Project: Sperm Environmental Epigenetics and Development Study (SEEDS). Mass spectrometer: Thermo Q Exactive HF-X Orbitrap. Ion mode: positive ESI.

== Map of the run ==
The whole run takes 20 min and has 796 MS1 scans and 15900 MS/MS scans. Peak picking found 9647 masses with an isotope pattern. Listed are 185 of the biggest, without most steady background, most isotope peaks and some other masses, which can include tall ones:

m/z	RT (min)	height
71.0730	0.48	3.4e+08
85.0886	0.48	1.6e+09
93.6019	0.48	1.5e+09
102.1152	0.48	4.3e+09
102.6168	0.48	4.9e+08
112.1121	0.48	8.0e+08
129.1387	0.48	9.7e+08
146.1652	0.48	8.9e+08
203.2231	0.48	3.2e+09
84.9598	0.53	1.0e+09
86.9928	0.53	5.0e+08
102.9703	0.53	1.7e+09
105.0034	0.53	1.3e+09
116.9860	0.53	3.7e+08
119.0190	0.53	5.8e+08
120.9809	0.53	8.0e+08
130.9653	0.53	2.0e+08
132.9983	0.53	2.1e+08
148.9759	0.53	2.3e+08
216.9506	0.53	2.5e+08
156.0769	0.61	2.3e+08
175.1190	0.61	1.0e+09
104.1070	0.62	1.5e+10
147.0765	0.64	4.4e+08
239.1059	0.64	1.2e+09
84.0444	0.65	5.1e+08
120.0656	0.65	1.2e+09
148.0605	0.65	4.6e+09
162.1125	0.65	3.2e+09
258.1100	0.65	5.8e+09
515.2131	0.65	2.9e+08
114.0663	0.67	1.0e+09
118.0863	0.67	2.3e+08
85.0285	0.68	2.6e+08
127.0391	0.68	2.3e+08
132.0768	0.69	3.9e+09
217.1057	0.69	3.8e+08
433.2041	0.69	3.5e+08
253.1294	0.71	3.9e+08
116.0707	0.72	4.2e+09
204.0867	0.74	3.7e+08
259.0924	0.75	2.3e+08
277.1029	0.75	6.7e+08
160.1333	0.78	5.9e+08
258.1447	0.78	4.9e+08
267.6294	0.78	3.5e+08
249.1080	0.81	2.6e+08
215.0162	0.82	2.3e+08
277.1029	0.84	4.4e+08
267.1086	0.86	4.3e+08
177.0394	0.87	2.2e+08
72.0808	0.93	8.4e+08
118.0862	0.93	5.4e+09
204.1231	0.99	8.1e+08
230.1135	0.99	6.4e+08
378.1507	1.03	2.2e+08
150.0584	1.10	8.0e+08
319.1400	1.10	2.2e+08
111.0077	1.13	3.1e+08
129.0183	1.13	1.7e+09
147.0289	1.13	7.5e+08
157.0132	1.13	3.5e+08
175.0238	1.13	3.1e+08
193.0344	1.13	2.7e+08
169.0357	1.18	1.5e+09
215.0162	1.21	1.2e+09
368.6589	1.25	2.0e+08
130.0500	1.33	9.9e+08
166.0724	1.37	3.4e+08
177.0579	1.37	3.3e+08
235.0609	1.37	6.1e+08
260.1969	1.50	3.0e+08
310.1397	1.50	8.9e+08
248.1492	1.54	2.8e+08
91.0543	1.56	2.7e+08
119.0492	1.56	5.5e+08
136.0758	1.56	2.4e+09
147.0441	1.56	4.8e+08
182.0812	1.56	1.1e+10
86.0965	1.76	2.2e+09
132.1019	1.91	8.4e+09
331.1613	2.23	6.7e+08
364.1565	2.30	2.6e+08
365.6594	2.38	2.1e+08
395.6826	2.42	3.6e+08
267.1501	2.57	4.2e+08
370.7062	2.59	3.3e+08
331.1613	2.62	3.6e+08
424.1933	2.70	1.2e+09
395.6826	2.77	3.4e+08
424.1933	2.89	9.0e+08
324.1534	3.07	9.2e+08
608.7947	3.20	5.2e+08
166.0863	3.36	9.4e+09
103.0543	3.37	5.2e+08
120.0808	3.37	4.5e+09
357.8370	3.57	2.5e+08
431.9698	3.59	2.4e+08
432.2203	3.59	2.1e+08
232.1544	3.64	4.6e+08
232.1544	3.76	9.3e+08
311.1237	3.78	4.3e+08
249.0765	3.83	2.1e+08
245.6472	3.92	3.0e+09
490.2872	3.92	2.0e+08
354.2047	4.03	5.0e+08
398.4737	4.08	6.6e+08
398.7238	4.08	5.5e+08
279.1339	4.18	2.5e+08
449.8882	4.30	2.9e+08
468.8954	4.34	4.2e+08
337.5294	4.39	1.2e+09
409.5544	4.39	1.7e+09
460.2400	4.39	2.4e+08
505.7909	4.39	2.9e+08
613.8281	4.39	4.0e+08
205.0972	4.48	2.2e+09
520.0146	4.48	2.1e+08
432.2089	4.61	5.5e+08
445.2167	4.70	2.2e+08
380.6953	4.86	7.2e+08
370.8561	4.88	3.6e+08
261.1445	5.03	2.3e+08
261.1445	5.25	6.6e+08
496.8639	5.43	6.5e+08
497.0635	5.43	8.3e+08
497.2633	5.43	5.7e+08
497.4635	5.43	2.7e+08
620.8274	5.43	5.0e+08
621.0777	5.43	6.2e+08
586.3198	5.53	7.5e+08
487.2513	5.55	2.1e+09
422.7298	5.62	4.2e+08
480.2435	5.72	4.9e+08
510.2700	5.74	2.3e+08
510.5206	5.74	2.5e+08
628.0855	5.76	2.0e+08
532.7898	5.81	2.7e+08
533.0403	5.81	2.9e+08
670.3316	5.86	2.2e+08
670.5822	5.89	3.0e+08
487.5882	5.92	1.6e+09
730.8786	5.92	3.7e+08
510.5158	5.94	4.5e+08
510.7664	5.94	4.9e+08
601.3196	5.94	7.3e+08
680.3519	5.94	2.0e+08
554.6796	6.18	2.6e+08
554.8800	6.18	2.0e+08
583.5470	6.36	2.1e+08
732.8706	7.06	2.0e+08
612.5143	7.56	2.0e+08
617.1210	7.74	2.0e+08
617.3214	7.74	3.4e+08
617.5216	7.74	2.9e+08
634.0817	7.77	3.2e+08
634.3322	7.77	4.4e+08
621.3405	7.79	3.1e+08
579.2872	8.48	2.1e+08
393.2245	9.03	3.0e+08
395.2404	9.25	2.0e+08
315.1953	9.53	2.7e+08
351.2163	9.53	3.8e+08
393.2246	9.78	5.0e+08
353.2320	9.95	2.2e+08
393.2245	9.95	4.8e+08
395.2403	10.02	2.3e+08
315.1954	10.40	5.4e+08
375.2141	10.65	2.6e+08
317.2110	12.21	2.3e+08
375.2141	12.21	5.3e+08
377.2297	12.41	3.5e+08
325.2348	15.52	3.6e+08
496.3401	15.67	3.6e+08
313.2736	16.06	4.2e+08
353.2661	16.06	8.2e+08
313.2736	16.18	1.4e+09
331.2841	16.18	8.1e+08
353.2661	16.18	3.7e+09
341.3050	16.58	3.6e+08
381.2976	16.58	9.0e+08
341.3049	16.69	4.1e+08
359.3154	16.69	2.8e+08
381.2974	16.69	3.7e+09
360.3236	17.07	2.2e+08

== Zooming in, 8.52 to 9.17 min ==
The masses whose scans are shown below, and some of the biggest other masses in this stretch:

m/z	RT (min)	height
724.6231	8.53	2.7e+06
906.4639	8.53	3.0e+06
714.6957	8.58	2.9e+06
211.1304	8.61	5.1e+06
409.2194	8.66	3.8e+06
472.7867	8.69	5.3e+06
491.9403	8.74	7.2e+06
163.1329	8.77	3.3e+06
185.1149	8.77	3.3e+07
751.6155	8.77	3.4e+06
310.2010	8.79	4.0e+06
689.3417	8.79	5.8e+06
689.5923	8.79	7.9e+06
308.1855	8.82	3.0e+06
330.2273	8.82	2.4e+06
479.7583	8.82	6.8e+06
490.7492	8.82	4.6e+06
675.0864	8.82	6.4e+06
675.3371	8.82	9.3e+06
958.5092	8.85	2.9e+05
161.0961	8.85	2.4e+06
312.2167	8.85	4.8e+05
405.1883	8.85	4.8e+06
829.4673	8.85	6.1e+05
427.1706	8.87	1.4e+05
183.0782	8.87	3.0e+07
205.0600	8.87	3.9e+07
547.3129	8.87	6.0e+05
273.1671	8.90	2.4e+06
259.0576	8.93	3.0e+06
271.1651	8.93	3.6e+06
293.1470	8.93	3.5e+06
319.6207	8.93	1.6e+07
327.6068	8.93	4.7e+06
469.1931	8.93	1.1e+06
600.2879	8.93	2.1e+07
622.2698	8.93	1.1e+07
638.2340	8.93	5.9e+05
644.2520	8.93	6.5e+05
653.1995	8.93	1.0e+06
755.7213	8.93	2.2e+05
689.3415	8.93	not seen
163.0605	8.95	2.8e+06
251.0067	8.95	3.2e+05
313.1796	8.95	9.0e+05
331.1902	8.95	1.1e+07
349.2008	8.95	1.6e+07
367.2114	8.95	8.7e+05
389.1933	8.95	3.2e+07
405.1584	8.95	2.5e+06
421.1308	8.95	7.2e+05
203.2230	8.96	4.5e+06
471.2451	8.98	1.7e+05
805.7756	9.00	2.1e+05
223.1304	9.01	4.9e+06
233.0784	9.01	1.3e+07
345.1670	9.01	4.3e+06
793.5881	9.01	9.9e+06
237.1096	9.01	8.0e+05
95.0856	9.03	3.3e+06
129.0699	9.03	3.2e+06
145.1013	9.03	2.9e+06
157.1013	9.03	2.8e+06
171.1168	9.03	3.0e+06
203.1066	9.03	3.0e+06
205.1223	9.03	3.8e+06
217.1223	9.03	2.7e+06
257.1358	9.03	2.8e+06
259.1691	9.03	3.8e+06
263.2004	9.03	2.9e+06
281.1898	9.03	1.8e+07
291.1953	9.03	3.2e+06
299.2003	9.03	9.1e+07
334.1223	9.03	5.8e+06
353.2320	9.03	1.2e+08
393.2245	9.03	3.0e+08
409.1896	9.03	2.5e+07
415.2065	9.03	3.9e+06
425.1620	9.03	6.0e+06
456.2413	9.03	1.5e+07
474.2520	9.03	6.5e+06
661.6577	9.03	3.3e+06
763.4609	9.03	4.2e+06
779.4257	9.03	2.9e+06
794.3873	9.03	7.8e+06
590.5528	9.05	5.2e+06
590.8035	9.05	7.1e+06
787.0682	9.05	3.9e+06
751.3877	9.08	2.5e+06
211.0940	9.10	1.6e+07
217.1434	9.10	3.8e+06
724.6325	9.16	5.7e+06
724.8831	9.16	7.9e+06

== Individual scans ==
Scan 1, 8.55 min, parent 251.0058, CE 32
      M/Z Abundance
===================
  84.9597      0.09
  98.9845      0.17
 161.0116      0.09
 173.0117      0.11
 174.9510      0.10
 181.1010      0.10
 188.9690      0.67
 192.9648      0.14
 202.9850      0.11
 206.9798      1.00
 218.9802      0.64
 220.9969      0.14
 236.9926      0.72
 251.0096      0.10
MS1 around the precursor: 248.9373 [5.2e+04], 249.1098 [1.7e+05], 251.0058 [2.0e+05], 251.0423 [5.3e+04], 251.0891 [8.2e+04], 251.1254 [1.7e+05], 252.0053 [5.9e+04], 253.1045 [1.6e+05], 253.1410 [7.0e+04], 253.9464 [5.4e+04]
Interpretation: Reads as inorganic or metal-containing ion. The spectrum may be mixed.

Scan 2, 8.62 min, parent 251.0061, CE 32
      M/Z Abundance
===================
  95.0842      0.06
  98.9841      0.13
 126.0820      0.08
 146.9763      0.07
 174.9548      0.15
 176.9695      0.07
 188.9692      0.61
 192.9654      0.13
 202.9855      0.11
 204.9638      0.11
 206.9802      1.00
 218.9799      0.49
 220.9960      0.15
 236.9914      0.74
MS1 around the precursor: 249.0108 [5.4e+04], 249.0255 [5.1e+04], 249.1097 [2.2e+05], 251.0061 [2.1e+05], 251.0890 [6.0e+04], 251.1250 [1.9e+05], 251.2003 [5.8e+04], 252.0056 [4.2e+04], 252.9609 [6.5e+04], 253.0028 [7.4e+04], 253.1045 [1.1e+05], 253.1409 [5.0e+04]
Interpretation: Reads as inorganic or metal-containing ion. The spectrum may be mixed.

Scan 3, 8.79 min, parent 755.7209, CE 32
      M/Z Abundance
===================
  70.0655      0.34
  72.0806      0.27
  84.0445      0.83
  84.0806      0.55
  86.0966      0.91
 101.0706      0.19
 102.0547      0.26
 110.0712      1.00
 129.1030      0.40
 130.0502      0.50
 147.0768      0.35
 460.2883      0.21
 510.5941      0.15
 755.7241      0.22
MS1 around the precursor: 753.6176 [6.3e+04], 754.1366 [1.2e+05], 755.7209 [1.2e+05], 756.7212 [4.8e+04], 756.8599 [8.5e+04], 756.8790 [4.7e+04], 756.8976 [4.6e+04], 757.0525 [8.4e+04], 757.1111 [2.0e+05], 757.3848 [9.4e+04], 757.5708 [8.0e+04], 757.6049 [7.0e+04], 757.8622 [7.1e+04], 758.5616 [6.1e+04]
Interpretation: Fragments with one fitting formula: 147.0768 C5H11N2O3+, 130.0502 C5H8NO3+, 129.1030 C6H13N2O+, 110.0712 C5H8N3+, 102.0547 C4H8NO2+, 101.0706 C4H9N2O+, 86.0966 C5H12N+, 84.0806 C5H10N+, 84.0445 C4H6NO+, 72.0806 C4H10N+, 70.0655 C4H8N+. Possible markers: 110.0712 (histidine immonium), 86.0966 (leucine or isoleucine immonium), 84.0806 (lysine or pipecolate immonium).

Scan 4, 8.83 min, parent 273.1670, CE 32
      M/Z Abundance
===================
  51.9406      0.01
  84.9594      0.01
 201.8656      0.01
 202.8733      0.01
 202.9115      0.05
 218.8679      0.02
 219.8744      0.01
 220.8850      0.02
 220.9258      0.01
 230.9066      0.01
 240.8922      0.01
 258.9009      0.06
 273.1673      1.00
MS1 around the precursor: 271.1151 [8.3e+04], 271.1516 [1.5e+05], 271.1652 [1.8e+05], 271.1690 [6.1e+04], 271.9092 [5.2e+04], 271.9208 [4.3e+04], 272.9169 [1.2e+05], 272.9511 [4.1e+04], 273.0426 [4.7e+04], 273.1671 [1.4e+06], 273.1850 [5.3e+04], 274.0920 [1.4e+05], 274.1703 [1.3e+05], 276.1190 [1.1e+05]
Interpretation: Reads as inorganic or metal-containing ion.

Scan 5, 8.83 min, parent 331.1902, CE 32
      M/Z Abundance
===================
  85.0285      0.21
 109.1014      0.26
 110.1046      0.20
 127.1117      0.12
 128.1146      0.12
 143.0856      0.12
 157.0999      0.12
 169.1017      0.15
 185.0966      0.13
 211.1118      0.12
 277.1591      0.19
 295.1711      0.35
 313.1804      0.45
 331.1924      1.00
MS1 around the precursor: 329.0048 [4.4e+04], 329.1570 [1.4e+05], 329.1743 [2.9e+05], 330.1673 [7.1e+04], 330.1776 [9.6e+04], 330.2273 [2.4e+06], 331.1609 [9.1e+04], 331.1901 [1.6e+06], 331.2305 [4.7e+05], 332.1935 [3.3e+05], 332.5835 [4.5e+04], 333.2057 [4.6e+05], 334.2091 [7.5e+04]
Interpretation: Mass differences fit H2O to 313.1804, 3 H2O to 277.1591. Fragments with one fitting formula: 169.1017 C13H13+, 143.0856 C11H11+, 127.1117 C8H15O+, 109.1014 C8H13+, 85.0285 C4H5O2+.

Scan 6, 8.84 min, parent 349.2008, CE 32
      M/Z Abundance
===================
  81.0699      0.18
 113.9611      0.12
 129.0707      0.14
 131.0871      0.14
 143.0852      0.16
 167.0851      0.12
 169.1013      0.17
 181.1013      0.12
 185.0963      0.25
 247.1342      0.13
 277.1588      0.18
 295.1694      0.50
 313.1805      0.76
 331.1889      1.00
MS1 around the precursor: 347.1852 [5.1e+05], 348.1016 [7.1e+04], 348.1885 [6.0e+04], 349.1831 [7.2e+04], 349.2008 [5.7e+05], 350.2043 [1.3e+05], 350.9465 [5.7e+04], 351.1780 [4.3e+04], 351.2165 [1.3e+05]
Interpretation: C20H29O5+; most likely C20H28O5 as [M+H]+. No structure assigned.
Assigned peaks: 81.0699 C6H9+; 129.0707 C10H9+; 143.0852 C11H11+; 167.0851 C13H11+; 169.1013 C13H13+; 181.1013 C14H13+; 185.0963 C13H13O+; 277.1588 C20H21O+; 295.1694 C20H23O2+ (loss of 3 H2O); 313.1805 C20H25O3+ (loss of 2 H2O)

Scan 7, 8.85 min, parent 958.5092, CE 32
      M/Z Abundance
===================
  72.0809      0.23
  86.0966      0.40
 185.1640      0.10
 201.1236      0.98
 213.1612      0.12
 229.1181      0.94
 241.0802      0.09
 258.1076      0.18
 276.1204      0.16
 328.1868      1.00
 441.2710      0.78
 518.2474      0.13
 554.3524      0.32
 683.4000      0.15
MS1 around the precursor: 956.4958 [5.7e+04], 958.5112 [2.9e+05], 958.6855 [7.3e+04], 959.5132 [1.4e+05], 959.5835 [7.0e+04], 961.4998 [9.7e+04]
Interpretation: Fragments with one fitting formula: 86.0966 C5H12N+, 72.0809 C4H10N+. Possible markers: 86.0966 (leucine or isoleucine immonium).

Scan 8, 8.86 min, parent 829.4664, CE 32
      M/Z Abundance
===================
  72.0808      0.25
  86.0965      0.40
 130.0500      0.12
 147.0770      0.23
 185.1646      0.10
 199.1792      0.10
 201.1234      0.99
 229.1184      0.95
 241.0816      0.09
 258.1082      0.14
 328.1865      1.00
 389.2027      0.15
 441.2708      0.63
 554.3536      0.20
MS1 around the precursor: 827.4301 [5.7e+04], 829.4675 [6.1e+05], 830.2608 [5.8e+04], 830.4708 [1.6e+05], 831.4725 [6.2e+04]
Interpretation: Fragments with one fitting formula: 147.0770 C5H11N2O3+, 130.0500 C5H8NO3+, 86.0965 C5H12N+, 72.0808 C4H10N+. Possible markers: 86.0965 (leucine or isoleucine immonium).

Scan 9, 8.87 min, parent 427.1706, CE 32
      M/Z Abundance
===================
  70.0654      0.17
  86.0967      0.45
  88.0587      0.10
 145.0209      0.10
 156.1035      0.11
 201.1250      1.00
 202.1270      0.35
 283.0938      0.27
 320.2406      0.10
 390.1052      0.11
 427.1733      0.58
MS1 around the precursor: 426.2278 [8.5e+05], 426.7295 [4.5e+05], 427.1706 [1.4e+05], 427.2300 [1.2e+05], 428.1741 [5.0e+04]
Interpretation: Fragments with one fitting formula: 86.0967 C5H12N+, 70.0654 C4H8N+. Possible markers: 86.0967 (leucine or isoleucine immonium), 70.0654 (proline immonium). The spectrum may be mixed.

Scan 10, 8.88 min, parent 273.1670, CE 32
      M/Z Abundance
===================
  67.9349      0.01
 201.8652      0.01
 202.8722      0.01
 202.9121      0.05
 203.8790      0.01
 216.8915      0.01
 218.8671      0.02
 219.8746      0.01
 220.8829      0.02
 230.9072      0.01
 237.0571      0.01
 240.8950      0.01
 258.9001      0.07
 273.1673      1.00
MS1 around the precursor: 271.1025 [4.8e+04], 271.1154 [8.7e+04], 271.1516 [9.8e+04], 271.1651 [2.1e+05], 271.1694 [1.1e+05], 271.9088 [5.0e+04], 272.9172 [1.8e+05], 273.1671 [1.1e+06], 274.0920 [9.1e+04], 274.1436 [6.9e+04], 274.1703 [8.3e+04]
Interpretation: Reads as inorganic or metal-containing ion.

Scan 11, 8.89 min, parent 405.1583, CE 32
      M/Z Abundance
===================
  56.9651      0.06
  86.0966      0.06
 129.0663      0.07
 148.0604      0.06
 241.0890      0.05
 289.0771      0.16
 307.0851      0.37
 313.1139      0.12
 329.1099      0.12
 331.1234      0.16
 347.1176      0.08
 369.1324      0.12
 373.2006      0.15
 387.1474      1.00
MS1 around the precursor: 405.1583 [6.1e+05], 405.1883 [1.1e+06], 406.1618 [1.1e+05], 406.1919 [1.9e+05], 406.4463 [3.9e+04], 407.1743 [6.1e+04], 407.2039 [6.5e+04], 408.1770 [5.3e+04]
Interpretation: Mass differences fit H2O to 387.1474. Fragments with one fitting formula: 129.0663 C5H9N2O2+, 86.0966 C5H12N+. The spectrum may be mixed.

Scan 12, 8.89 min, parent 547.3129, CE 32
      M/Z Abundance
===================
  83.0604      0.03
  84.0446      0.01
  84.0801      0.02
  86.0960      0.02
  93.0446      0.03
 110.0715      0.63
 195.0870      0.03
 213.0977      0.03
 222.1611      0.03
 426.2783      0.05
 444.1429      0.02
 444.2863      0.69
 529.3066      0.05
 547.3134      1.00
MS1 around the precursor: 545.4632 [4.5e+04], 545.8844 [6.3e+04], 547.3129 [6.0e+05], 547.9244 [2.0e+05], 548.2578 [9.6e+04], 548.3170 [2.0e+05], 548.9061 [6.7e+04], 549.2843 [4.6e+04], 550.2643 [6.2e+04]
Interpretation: Ion formula C28H43N4O7+; adduct and structure open. A better scan would help confirm this.
Assigned peaks: 83.0604 C4H7N2+; 93.0446 C5H5N2+; 110.0715 C5H8N3+; 222.1611 C12H20N3O+; 444.2863 C25H38N3O4+; 547.3134 C28H43N4O7+ (precursor)

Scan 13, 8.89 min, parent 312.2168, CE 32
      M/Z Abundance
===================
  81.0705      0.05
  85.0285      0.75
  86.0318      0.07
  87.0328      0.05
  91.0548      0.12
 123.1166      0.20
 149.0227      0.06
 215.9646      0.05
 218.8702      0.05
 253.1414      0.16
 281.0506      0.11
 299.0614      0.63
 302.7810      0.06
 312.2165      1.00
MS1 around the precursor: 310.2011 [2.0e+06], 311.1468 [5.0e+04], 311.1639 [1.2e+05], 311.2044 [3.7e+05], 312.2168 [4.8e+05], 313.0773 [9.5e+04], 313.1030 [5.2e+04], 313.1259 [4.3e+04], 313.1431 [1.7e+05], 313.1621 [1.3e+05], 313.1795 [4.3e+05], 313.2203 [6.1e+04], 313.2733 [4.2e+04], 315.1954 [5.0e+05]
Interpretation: Fragments with one fitting formula: 123.1166 C9H15+, 91.0548 C7H7+, 85.0285 C4H5O2+, 81.0705 C6H9+. Possible markers: 91.0548 (benzyl or tropylium).

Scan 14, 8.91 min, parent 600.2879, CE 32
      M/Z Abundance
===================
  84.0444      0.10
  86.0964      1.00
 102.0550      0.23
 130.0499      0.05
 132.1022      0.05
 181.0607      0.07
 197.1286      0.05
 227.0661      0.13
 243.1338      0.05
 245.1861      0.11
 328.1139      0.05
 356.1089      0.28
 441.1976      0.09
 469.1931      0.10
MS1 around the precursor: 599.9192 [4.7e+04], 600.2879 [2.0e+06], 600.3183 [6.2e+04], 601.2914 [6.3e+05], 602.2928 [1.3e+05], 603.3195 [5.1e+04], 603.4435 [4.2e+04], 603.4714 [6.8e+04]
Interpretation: C26H42N5O11+; most likely C26H41N5O11 as [M+H]+. No structure assigned.
Assigned peaks: 84.0444 C4H6NO+; 86.0964 C5H12N+; 102.0550 C4H8NO2+; 130.0499 C5H8NO3+; 132.1022 C6H14NO2+; 181.0607 C8H9N2O3+; 197.1286 C10H17N2O2+; 227.0661 C9H11N2O5+; 243.1338 C11H19N2O4+; 245.1861 C12H25N2O3+; 328.1139 C13H18N3O7+; 356.1089 C14H18N3O8+; 441.1976 C19H29N4O8+; 469.1931 C20H29N4O9+

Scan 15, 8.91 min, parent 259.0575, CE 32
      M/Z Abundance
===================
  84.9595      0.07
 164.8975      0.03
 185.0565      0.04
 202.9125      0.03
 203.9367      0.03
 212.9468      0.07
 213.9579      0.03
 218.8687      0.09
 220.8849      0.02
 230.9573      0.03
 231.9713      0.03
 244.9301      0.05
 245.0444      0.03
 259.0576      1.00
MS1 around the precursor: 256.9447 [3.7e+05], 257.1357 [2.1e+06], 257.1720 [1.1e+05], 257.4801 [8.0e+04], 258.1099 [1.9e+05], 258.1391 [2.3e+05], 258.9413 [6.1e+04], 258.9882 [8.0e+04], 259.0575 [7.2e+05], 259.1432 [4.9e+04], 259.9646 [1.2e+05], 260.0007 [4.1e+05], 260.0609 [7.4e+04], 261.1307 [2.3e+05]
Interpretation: Reads as inorganic or metal-containing ion.

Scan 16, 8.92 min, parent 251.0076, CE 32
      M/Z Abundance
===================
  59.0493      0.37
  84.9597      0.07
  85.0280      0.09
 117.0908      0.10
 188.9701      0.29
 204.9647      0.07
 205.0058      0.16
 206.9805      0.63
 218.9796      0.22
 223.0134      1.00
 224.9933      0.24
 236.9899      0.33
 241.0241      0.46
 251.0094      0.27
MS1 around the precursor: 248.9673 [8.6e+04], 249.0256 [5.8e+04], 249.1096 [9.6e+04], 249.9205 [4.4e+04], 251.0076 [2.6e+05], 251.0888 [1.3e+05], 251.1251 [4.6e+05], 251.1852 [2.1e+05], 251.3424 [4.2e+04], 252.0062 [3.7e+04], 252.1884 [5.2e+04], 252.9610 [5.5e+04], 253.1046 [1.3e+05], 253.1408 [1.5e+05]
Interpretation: Mass differences fit CO to 223.0134. Fragments with one fitting formula: 85.0280 C4H5O2+, 59.0493 C3H7O+. The spectrum may be mixed.

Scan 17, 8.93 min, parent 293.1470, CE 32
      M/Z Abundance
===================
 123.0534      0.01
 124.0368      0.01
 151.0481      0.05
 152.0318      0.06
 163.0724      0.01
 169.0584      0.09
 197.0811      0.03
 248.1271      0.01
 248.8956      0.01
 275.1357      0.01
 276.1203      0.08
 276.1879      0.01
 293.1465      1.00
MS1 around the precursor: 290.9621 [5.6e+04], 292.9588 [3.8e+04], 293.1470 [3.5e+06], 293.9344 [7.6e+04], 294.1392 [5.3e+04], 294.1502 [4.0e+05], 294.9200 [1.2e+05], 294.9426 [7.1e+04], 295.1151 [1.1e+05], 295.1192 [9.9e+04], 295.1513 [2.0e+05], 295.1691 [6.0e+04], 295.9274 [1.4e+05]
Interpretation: Tentatively the lipid FA 8:1 amide of glutamine (C13H22N2O4, [M+Na]+).
Assigned peaks: 123.0534 C4H8N2NaO+; 124.0368 C4H7NNaO2+; 151.0481 C5H8N2NaO2+; 152.0318 C5H7NNaO3+; 169.0584 C5H10N2NaO3+; 197.0811 C10H13O4+ (loss of C3H9N2Na); 276.1203 C13H19NNaO4+ (loss of NH3); 293.1465 C13H22N2NaO4+ (precursor)

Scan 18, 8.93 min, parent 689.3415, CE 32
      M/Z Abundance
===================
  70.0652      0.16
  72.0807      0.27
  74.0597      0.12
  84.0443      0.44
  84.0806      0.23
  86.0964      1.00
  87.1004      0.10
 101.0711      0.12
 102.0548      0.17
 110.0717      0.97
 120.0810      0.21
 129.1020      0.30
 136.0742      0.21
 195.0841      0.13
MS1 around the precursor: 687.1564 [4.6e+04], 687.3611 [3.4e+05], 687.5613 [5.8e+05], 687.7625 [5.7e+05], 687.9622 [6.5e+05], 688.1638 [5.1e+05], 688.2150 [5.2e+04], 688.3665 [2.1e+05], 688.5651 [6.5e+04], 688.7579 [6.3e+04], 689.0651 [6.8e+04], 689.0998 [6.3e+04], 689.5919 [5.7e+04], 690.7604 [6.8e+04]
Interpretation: Fragments with one fitting formula: 129.1020 C6H13N2O+, 120.0810 C8H10N+, 110.0717 C5H8N3+, 102.0548 C4H8NO2+, 101.0711 C4H9N2O+, 86.0964 C5H12N+, 84.0806 C5H10N+, 84.0443 C4H6NO+, 74.0597 C3H8NO+, 72.0807 C4H10N+, 70.0652 C4H8N+. Possible markers: 120.0810 (phenylalanine immonium), 110.0717 (histidine immonium), 86.0964 (leucine or isoleucine immonium).

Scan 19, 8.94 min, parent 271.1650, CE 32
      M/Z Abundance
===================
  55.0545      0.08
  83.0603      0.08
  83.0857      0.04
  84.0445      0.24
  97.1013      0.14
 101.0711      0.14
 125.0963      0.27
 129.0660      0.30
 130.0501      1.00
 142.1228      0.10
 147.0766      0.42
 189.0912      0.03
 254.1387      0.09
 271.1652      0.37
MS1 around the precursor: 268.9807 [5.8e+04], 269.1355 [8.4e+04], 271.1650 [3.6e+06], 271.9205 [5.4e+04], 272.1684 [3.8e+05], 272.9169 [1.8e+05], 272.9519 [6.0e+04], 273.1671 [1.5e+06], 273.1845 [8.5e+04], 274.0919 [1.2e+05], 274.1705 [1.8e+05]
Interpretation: Elutes with scan 17, and together they fit one molecule, C13H22N2O4, as [M+Na]+ there and [M+H]+ here. [M+H]+ of FA 8:1 amide of glutamine, C13H22N2O4; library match, given at the level the spectrum supports.
Assigned peaks: 55.0545 C4H7+; 83.0603 C4H7N2+; 83.0857 C6H11+; 84.0445 C4H6NO+; 97.1013 C7H13+; 101.0711 C4H9N2O+; 125.0963 C8H13O+; 129.0660 C5H9N2O2+; 130.0501 C5H8NO3+; 142.1228 C8H16NO+; 147.0766 C5H11N2O3+; 254.1387 C13H20NO4+ (loss of NH3); 271.1652 C13H23N2O4+ (precursor)

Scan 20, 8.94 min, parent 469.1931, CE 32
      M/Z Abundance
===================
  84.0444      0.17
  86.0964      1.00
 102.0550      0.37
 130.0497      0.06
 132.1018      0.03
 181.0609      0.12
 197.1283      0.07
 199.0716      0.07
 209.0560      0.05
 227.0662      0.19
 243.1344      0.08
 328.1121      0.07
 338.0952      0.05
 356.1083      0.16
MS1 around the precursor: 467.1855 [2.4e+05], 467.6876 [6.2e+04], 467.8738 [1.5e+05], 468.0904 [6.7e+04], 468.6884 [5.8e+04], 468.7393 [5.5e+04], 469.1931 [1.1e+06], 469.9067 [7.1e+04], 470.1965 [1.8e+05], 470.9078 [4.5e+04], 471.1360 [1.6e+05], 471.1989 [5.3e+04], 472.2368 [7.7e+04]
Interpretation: Tentative composition C20H29N4O9+.
Assigned peaks: 84.0444 C4H6NO+; 86.0964 C5H12N+; 102.0550 C4H8NO2+; 130.0497 C5H8NO3+; 181.0609 C8H9N2O3+; 197.1283 C10H17N2O2+; 199.0716 C8H11N2O4+; 209.0560 C9H9N2O4+; 227.0662 C9H11N2O5+; 243.1344 C11H19N2O4+; 356.1083 C14H18N3O8+

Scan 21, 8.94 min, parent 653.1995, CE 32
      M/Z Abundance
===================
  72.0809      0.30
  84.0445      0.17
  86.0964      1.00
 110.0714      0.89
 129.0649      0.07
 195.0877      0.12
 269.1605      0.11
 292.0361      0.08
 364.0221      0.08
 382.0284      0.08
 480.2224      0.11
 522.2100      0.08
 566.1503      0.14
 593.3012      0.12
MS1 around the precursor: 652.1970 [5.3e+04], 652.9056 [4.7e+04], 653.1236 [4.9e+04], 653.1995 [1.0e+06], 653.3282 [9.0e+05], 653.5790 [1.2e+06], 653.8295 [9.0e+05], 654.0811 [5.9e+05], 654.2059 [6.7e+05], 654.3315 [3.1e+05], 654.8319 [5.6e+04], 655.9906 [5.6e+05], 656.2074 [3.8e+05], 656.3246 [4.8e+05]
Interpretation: Fragments with one fitting formula: 110.0714 C5H8N3+, 86.0964 C5H12N+, 84.0445 C4H6NO+, 72.0809 C4H10N+. Possible markers: 110.0714 (histidine immonium), 86.0964 (leucine or isoleucine immonium), 84.0445 (glutamate or glutamine fragment). The spectrum may be mixed.

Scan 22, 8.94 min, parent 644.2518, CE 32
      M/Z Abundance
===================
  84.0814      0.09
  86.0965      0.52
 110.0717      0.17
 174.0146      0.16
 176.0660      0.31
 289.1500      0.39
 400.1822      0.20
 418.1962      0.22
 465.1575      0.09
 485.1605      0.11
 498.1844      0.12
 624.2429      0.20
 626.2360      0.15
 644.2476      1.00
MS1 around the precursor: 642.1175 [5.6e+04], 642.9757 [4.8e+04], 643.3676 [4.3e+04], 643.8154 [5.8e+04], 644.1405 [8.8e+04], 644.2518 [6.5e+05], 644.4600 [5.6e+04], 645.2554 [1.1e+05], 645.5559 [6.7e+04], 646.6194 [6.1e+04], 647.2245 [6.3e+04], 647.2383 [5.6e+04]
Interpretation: Appears at about the same time as scan 14, and together they fit one molecule, C26H41N5O11, as [M+H]+ there and [M+2Na-H]+ here. Going by this scan only: Fragments with one fitting formula: 110.0717 C5H8N3+, 86.0965 C5H12N+, 84.0814 C5H10N+. Possible markers: 110.0717 (histidine immonium), 86.0965 (leucine or isoleucine immonium), 84.0814 (lysine or pipecolate immonium).

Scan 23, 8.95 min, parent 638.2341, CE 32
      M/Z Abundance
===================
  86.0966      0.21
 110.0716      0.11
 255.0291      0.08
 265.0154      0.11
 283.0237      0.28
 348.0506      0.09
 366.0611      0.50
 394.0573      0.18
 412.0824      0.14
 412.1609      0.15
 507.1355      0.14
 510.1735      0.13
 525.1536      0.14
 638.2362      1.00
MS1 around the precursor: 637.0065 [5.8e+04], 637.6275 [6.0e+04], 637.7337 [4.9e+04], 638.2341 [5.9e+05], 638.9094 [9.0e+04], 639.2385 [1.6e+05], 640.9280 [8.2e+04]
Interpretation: Fragments with one fitting formula: 110.0716 C5H8N3+, 86.0966 C5H12N+. Possible markers: 110.0716 (histidine immonium), 86.0966 (leucine or isoleucine immonium).

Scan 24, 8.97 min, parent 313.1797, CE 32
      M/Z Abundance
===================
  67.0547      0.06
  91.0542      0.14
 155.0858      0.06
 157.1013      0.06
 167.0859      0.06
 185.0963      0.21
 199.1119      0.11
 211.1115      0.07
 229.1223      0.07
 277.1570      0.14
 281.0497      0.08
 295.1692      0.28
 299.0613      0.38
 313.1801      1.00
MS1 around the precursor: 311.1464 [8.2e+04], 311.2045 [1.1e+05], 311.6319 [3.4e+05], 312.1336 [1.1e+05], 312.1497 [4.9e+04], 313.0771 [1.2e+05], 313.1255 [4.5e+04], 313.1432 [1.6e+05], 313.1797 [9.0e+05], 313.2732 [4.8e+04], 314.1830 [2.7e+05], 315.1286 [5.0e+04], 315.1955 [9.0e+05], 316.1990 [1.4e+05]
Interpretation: Elutes with scan 6, and together they fit one molecule, C20H28O5, as [M+H]+ there and [M+H-2H2O]+ here. Going by this scan only: Mass differences fit H2O to 295.1692. Fragments with one fitting formula: 157.1013 C12H13+, 155.0858 C12H11+, 91.0542 C7H7+, 67.0547 C5H7+. Possible markers: 91.0542 (benzyl or tropylium).

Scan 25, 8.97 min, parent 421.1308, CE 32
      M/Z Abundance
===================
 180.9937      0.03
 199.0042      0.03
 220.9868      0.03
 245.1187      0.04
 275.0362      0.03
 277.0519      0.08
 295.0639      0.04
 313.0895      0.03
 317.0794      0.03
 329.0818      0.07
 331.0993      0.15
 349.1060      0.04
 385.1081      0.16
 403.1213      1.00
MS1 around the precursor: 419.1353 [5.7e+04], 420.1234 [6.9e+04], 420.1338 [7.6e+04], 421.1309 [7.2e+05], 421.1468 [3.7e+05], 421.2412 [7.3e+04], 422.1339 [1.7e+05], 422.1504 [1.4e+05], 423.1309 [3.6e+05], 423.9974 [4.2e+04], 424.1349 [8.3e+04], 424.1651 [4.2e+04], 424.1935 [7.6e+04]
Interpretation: Mass differences fit H2O to 403.1213. Tentative formulas, best first: C19H19F2N4O5+, score 0.25.

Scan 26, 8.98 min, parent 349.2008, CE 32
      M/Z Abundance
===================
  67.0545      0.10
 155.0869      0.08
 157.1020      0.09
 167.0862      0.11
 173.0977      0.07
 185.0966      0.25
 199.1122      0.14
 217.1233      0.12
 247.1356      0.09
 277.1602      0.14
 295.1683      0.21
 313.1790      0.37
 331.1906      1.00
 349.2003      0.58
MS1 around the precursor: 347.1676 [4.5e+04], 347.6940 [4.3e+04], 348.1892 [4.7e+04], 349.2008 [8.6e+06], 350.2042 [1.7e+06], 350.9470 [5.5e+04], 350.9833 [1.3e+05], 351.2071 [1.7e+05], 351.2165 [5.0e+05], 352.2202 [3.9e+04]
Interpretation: C20H29O5+; most likely C20H28O5 as [M+H]+. No structure assigned.
Assigned peaks: 67.0545 C5H7+; 157.1020 C12H13+; 167.0862 C13H11+; 185.0966 C13H13O+; 199.1122 C14H15O+; 217.1233 C14H17O2+; 313.1790 C20H25O3+ (loss of 2 H2O); 331.1906 C20H27O4+ (loss of H2O); 349.2003 C20H29O5+ (precursor)

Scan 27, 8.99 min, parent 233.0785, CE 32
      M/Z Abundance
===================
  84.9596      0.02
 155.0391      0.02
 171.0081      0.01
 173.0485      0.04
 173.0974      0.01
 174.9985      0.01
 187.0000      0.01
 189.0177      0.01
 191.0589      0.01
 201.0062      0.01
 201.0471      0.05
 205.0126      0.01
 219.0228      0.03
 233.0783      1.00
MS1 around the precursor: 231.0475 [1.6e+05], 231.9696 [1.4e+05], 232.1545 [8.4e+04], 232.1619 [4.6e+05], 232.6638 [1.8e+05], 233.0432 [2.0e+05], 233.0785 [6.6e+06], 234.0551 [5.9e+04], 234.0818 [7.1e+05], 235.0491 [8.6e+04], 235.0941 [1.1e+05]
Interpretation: Tentative composition C11H14NaO4+. Another ion of the same compound would help confirm this.

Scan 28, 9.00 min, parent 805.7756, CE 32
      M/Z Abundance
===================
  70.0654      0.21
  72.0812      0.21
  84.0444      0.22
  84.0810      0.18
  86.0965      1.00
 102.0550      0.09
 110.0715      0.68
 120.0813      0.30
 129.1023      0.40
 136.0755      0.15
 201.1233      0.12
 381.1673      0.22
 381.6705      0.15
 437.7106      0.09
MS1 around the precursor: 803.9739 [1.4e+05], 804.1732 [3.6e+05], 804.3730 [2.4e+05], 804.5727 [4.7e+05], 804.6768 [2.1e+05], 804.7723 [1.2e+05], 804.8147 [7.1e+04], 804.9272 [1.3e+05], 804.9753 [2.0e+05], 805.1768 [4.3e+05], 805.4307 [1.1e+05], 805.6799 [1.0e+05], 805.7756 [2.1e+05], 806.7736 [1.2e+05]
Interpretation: Fragments with one fitting formula: 136.0755 C8H10NO+, 129.1023 C6H13N2O+, 120.0813 C8H10N+, 110.0715 C5H8N3+, 102.0550 C4H8NO2+, 86.0965 C5H12N+, 84.0810 C5H10N+, 84.0444 C4H6NO+, 72.0812 C4H10N+, 70.0654 C4H8N+. Possible markers: 136.0755 (tyrosine immonium), 120.0813 (phenylalanine immonium), 110.0715 (histidine immonium). The spectrum may be mixed.

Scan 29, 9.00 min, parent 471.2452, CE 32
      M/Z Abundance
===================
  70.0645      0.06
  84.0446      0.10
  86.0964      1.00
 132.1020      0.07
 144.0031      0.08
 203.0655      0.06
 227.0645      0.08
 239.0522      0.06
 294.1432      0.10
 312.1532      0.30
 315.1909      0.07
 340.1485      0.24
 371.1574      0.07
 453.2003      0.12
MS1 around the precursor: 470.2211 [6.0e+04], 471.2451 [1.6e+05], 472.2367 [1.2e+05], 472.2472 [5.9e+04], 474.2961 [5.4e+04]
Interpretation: Tentative composition C21H35N4O8+.
Assigned peaks: 70.0645 C4H8N+; 84.0446 C4H6NO+; 86.0964 C5H12N+; 132.1020 C6H14NO2+; 203.0655 C7H11N2O5+; 315.1909 C15H27N2O5+; 371.1574 C15H23N4O7+

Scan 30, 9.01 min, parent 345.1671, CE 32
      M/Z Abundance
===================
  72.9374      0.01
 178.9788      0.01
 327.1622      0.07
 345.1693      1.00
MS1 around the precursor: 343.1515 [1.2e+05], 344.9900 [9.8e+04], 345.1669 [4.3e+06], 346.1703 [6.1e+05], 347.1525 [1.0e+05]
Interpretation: Tentative composition C18H26NaO5+.

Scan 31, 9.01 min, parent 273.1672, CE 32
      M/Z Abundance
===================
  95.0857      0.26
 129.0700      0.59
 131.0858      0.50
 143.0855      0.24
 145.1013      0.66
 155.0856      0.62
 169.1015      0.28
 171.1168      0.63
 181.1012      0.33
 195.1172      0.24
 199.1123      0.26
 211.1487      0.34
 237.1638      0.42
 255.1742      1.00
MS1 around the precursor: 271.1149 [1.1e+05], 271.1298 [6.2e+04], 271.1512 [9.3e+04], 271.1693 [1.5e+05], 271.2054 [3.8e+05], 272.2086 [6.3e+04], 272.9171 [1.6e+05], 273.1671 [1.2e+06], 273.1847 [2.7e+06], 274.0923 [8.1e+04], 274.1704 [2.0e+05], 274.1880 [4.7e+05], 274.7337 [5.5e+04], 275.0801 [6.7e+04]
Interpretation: Reads as inorganic or metal-containing ion. A better scan would help confirm this. The spectrum may be mixed.

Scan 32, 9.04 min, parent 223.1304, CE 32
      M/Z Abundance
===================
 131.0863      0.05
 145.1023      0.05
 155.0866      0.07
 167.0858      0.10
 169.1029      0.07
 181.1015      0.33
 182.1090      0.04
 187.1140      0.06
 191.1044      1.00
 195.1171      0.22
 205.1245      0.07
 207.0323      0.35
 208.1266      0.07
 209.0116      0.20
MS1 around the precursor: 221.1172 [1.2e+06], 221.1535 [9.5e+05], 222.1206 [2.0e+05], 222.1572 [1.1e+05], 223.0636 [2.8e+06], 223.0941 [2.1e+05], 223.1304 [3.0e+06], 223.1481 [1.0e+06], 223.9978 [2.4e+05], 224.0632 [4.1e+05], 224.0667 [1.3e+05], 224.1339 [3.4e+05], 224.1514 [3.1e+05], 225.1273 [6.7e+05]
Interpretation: C11H20NaO3+; most likely C11H20O3 as [M+Na]+. No structure assigned. The spectrum may be mixed.

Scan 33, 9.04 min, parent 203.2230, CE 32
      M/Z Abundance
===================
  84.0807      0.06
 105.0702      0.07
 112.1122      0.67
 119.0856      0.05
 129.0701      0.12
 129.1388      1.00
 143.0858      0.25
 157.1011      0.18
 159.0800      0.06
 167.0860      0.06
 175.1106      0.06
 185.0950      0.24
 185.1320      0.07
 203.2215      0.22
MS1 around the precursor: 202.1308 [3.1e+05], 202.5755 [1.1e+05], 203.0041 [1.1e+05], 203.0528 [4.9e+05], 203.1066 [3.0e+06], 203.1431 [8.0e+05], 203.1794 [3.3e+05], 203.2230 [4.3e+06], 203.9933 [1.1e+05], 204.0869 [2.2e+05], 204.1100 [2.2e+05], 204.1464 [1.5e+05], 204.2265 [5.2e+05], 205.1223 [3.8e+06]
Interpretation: [M+H]+ of C10H26N4; best candidate, uncertain: Spermine, NCCCNCCCCNCCCN. The spectrum may be mixed.

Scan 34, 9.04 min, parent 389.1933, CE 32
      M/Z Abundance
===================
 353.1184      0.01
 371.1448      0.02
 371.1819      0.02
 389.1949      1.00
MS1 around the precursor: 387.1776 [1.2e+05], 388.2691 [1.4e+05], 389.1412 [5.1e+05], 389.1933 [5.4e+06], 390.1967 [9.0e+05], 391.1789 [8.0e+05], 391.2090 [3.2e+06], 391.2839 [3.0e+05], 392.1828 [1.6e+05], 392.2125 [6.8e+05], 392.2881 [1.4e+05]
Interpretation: C20H30NaO6+; most likely C20H30O6 as [M+Na]+. No structure assigned.

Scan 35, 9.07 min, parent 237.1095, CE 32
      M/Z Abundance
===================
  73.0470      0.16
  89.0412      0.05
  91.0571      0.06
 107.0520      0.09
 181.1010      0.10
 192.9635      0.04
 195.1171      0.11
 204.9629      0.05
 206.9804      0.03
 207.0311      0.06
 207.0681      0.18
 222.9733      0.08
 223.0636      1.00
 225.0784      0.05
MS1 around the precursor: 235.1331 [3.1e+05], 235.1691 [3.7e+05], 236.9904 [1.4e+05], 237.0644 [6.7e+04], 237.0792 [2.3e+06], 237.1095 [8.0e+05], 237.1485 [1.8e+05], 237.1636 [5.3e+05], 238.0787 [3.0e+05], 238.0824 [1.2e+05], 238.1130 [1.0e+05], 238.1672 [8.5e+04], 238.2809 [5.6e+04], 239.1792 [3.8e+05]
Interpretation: Reads as siloxane background ion. The spectrum may be mixed.

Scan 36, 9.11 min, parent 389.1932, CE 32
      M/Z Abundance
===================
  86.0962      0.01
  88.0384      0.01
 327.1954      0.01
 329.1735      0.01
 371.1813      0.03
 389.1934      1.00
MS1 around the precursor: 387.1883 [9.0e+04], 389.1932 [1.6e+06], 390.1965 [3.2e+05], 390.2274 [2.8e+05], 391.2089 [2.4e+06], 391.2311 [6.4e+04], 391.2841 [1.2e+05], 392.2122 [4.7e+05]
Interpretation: Mass differences fit C2H4O2 to 329.1735. Fragments with one fitting formula: 86.0962 C5H12N+. Possible markers: 86.0962 (leucine or isoleucine immonium).

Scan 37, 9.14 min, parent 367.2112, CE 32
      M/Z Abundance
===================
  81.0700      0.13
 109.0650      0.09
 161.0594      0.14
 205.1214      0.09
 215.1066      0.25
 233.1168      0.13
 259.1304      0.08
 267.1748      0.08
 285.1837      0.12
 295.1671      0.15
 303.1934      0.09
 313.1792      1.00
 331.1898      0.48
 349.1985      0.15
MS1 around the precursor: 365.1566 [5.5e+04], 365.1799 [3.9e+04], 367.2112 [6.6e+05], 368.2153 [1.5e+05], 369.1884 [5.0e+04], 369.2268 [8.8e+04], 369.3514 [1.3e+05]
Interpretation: Elutes with scan 34, and the two masses fit one molecule, C20H30O6, as [M+Na]+ there and [M+H]+ here. The ion is then C20H31O6+.
Assigned peaks: 81.0700 C6H9+; 109.0650 C7H9O+; 161.0594 C10H9O2+; 233.1168 C14H17O3+; 267.1748 C19H23O+; 313.1792 C20H25O3+ (loss of 3 H2O); 331.1898 C20H27O4+ (loss of 2 H2O)

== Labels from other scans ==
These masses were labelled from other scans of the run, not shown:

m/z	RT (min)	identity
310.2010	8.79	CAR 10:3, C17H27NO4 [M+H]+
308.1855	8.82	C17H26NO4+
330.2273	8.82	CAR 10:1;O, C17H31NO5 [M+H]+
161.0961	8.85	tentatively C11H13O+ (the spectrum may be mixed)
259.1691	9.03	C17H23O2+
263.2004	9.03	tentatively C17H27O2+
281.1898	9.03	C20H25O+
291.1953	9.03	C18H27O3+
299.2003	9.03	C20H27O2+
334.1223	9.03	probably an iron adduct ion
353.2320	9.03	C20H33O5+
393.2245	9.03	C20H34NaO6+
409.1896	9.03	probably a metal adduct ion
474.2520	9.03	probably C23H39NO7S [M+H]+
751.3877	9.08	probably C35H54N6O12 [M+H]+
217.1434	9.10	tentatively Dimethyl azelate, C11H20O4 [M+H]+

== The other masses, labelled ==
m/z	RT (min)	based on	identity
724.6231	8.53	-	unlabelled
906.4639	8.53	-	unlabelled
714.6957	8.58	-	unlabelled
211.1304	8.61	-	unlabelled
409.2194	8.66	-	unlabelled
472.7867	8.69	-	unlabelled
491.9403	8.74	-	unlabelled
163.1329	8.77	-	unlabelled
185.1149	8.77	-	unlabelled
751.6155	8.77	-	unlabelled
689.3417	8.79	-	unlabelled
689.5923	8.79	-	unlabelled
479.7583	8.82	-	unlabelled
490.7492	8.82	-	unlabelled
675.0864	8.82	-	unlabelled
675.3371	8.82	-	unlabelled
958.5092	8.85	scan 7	unlabelled
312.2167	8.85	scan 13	unlabelled
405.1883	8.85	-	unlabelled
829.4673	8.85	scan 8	unlabelled
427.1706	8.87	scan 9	unlabelled
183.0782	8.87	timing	probably [M+Na]+ of the molecule that gives 161.0961 (tentatively C11H12O)
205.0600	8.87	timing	probably [M+2Na-H]+ of the molecule that gives 161.0961 (tentatively C11H12O)
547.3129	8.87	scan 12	probably C28H43N4O7+
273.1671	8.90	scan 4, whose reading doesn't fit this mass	unlabelled
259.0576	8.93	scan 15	probably an inorganic or metal-containing ion
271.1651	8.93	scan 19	putatively FA 8:1 amide of glutamine, C13H22N2O4 [M+H]+
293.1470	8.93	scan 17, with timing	probably [M+Na]+ of the molecule that gives 271.1651 (putatively FA 8:1 amide of glutamine)
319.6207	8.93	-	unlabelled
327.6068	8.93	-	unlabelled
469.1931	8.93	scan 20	tentatively C20H29N4O9+
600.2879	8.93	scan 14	probably C26H41N5O11 [M+H]+
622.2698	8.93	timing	probably [M+Na]+ of the molecule that gives 600.2879 (C26H41N5O11)
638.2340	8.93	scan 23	unlabelled
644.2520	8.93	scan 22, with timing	probably [M+2Na-H]+ of the molecule that gives 600.2879 (C26H41N5O11)
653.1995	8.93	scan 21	unlabelled
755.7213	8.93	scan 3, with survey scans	probably an isotope peak of 755.3878
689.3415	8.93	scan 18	unlabelled
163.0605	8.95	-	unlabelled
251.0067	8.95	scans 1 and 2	probably an inorganic or metal-containing ion
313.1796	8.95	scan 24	unlabelled
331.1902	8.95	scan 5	unlabelled
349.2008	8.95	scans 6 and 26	probably C20H28O5 [M+H]+
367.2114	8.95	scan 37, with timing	probably [M+H]+ of the molecule that gives 389.1933 (C20H30O6)
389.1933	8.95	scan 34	probably C20H30O6 [M+Na]+
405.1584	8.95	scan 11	unlabelled
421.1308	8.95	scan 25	unlabelled
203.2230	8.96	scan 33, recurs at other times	tentatively Spermine, C10H26N4 [M+H]+ (the spectrum may be mixed) (perhaps background, or a peak's tail)
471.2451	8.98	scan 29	tentatively C21H35N4O8+
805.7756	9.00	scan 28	unlabelled
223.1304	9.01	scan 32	probably C11H20O3 [M+Na]+ (the spectrum may be mixed)
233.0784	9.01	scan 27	tentatively C11H14NaO4+
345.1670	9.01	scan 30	tentatively C18H26NaO5+
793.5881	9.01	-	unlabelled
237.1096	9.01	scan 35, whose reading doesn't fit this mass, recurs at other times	unlabelled (perhaps background, or a peak's tail)
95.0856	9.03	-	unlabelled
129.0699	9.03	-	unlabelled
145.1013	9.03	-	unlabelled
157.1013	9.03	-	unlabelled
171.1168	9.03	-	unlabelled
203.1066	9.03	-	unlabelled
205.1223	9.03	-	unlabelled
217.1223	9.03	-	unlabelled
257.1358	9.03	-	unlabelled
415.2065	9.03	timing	probably [M+2Na-H]+ of the molecule that gives 393.2245 (C20H34O6)
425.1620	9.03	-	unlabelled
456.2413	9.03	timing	probably [M+H-H2O]+ of the molecule that gives 474.2520 (C23H39NO7S)
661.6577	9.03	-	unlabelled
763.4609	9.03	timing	probably [2M+Na]+ of the molecule that gives 393.2245 (C20H34O6)
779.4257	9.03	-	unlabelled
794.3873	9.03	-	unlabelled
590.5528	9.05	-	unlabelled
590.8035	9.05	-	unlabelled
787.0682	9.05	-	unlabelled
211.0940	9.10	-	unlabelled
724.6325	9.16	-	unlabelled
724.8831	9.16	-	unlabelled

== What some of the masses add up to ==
- At 8.85 min, 3 masses probably come from one molecule, C11H12O: 161.0961 [M+H]+, 183.0782 [M+Na]+ and 205.0600 [M+2Na-H]+.
- At 8.93 min, 2 masses probably come from one molecule, putatively FA 8:1 amide of glutamine (C13H22N2O4): 271.1651 [M+H]+ and 293.1470 [M+Na]+.
- At 8.93 min, 3 masses probably come from one molecule, C26H41N5O11: 600.2879 [M+H]+, 622.2698 [M+Na]+ and 644.2520 [M+2Na-H]+.
- At 8.95 min, 2 masses probably come from one molecule, C20H30O6: 389.1933 [M+Na]+ and 367.2114 [M+H]+.
- At 9.03 min, 2 masses probably come from one molecule, C23H39NO7S: 474.2520 [M+H]+ and 456.2413 [M+H-H2O]+.
- At 9.03 min, 3 masses probably come from one molecule, C20H34O6: 393.2245 [M+Na]+, 415.2065 [M+2Na-H]+ and 763.4609 [2M+Na]+.